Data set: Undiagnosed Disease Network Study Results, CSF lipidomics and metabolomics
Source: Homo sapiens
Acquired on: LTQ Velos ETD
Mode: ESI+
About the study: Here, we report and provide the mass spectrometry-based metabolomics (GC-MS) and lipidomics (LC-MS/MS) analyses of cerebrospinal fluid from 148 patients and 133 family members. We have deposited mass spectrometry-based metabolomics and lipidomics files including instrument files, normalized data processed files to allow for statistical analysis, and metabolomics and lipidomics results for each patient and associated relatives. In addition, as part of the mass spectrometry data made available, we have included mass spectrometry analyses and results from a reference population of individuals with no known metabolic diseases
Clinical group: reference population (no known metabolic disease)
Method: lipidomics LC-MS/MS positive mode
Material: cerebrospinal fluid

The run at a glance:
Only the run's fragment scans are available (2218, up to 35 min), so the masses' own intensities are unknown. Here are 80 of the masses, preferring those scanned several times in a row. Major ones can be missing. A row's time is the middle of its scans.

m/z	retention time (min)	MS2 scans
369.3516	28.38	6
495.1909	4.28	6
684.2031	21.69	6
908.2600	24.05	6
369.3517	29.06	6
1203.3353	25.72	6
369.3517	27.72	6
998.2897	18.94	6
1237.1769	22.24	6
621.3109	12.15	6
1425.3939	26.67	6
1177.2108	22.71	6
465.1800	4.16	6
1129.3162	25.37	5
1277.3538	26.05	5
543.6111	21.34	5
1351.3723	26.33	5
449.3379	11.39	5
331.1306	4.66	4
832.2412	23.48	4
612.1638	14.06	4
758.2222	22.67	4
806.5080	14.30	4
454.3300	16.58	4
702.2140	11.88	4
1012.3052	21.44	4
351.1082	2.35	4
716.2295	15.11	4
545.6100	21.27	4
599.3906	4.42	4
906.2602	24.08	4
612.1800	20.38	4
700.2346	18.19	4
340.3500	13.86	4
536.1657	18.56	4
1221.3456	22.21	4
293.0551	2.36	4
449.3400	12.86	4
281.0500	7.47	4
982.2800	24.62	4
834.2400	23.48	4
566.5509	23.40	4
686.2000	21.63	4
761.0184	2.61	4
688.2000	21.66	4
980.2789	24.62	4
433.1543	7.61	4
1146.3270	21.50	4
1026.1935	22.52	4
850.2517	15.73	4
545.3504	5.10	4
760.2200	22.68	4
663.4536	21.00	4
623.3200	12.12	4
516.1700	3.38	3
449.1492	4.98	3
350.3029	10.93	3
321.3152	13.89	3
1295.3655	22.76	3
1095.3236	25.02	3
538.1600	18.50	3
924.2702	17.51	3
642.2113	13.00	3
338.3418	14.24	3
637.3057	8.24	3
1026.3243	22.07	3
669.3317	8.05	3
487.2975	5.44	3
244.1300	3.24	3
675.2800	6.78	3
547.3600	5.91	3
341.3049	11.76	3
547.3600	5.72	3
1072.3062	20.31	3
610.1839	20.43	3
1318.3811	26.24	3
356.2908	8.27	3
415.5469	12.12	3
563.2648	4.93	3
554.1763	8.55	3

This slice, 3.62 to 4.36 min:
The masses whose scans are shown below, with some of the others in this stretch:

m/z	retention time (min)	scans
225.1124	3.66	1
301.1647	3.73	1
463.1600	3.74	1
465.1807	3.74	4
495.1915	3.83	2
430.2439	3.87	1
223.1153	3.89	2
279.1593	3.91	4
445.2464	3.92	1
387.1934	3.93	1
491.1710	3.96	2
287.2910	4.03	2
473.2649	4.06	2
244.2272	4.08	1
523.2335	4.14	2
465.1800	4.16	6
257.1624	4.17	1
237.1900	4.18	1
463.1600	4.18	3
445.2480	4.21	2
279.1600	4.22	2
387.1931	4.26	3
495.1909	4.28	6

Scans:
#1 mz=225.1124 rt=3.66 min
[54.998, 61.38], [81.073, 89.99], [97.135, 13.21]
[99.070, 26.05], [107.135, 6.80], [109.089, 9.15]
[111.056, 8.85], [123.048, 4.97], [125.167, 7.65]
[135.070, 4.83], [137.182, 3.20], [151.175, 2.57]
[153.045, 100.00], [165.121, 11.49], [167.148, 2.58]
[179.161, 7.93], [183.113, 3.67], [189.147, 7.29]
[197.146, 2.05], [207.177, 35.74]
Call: Ion formula probably C12H17O4+. A better scan would help confirm this. Much of the strong signal is not assigned to this ion.

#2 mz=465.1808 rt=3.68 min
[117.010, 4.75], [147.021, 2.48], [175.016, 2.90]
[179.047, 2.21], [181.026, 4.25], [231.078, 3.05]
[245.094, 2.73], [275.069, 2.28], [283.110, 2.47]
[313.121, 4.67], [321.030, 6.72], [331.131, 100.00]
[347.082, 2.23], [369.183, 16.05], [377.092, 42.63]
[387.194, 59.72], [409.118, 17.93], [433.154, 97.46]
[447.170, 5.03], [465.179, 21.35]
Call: Precursor loses CH4O to 433.154, C4H8 to 409.118. Ranked ion formulas (unconfirmed): C21H29N4O6S+ 0.16. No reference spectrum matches.

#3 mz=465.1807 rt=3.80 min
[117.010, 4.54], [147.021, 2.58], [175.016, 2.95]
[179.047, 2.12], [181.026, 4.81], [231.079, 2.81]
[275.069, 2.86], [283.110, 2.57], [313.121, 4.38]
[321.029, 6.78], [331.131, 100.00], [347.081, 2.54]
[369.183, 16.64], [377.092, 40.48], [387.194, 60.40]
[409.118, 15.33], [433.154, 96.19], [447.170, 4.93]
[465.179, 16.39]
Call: Precursor loses CH4O to 433.154, C4H8 to 409.118. Ranked ion formulas (unconfirmed): C21H29N4O6S+ 0.18. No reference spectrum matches.

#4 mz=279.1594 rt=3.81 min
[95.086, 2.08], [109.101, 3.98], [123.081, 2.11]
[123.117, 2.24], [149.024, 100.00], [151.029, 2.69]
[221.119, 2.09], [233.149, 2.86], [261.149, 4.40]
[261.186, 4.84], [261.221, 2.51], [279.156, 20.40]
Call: Tentatively Dibutyl phthalate, CCCCOC(=O)c1ccccc1C(=O)OCCCC or a related isomer (C16H22O4, [M+H]+). Class: Benzene and substituted derivatives.
Peak assignments:
  279.156 precursor
  261.149 C16H21O3+ (H2O lost)
  149.024 C8H5O3+

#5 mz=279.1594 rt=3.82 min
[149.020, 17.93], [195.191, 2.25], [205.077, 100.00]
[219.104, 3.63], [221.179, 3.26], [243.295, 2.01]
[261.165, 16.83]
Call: Ion formula C16H23O4+; adduct and structure open. A better scan would help confirm this. Much of the strong signal is not assigned to this ion.

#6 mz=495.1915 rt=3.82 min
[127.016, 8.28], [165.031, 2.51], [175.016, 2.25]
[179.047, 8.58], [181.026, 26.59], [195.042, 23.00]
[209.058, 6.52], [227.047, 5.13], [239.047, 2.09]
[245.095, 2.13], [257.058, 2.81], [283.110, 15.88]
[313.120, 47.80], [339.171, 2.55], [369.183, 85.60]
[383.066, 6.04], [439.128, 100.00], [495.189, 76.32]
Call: Precursor loses C4H8 to 439.128. Ranked ion formulas (unconfirmed): C21H37O9P2+ 0.10. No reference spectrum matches.

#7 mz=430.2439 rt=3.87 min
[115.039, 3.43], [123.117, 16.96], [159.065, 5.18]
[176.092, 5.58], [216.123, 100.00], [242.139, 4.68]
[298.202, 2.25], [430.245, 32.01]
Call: Likely COC(=O)CCC(=O)OCCN1C(C)(C)CC(OC(=O)CCC(=O)OC)CC1(C)C (C21H35NO8, [M+H]+). Class: Carboxylic acids and derivatives.
Peak assignments:
  430.245 precursor
  242.139 C12H20NO4+
  216.123 C10H18NO4+
  176.092 C7H14NO4+
  159.065 C7H11O4+
  123.117 C9H15+
Structure candidates for C21H35NO8 [M+H]+, most likely first:
  0.76 COC(=O)CCC(=O)OCCN1C(C)(C)CC(OC(=O)CCC(=O)OC)CC1(C)C
  0.24 not listed

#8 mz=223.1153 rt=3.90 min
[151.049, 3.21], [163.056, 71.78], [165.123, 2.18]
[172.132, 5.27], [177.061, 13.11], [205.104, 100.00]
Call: Likely formula C13H18OS ([M+H]+, ion C13H19OS+). A better scan would help confirm this.
Peak assignments:
  205.104 C13H17S+ (H2O lost)
  163.056 C10H11S+ (C3H8O lost)

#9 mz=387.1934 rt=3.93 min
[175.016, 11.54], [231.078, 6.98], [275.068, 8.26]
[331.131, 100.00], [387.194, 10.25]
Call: Precursor loses C4H8 to 331.131. Ranked ion formulas (unconfirmed): C19H32O6P+ 0.26; C21H27N2O5+ 0.10. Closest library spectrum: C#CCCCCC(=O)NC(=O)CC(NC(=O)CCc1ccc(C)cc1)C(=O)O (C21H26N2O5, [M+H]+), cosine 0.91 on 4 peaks; too weak to name it.

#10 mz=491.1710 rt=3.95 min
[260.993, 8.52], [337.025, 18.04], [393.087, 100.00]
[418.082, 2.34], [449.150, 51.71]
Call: No formula scored well. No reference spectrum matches.

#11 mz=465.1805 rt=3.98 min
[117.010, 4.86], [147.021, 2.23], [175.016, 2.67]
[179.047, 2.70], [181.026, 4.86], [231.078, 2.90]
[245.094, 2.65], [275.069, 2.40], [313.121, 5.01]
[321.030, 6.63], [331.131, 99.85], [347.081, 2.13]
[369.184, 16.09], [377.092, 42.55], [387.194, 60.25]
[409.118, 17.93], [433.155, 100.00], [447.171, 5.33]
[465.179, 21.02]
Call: Precursor loses CH4O to 433.155, C4H8 to 409.118. Ranked ion formulas (unconfirmed): C21H29N4O6S+ 0.16. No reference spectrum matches.

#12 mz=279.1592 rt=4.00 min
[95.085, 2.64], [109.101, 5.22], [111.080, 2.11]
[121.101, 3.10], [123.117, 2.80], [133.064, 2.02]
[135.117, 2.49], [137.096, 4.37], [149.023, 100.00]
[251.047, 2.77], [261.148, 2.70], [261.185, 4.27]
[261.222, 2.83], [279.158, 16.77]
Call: Level 3: C16H22O4 | [M+H]+ | Dibutyl phthalate or isomer | C(CCC)OC(=O)c1ccccc1C(=O)OCCCC. Class: Benzene and substituted derivatives.
Peak assignments:
  279.158 precursor
  149.023 C8H5O3+
  137.096 C9H13O+
  135.117 C10H15+
  123.117 C9H15+
  121.101 C9H13+
  109.101 C8H13+
  95.085 C7H11+

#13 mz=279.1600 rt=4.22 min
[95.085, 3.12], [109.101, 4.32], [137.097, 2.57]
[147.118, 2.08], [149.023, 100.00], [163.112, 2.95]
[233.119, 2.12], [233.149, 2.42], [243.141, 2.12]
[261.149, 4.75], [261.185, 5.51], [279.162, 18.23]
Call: Likely formula C16H22O4 ([M+H]+, ion C16H23O4+). Class: Benzene and substituted derivatives.
Peak assignments:
  279.162 precursor
  261.149 C16H21O3+ (H2O lost)
  149.023 C8H5O3+
  109.101 C8H13+

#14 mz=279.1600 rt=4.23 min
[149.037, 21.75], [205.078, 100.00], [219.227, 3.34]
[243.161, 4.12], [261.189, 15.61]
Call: Ion formula C16H23O4+; adduct and structure open. A better scan would help confirm this. Much of the strong signal is not assigned to this ion.

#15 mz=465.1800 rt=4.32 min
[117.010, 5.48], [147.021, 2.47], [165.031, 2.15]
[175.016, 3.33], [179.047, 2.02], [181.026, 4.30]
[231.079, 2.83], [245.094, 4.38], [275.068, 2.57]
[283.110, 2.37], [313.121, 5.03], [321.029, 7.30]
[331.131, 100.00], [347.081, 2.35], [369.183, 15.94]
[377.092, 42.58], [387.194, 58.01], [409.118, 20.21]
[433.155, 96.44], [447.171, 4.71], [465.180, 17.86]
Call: Precursor loses CH4O to 433.155, C4H8 to 409.118. Ranked ion formulas (unconfirmed): C21H29N4O6S+ 0.16; C24H25N4O6+ 0.09. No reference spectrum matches.

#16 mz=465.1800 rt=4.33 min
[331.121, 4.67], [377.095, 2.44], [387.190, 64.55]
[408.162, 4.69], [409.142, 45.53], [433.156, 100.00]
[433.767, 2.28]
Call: Precursor loses CH4O to 433.156. Ranked ion formulas (unconfirmed): C21H29N4O6S+ 0.09. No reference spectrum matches.

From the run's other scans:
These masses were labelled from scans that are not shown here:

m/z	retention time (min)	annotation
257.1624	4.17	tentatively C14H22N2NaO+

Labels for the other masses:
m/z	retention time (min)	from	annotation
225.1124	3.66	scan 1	tentatively C12H17O4+ (the spectrum may be mixed)
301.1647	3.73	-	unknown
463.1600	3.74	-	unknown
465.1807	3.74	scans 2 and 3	unknown
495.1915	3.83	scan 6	unknown
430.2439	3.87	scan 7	likely COC(=O)CCC(=O)OCCN1C(C)(C)CC(OC(=O)CCC(=O)OC)CC1(C)C, C21H35NO8 [M+H]+, usually a lab contaminant
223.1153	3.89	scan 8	probably C13H18OS [M+H]+
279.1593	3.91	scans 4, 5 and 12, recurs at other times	tentatively Dibutyl phthalate or an isomer, C16H22O4 [M+H]+, usually a lab contaminant (perhaps background, or a peak's tail)
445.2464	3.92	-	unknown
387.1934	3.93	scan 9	unknown
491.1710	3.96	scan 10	unknown
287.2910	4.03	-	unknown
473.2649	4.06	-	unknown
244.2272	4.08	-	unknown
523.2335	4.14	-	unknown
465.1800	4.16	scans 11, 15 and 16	unknown
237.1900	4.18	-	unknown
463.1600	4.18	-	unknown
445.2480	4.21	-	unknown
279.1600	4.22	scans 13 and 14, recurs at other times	probably C16H22O4 [M+H]+ (perhaps background, or a peak's tail)
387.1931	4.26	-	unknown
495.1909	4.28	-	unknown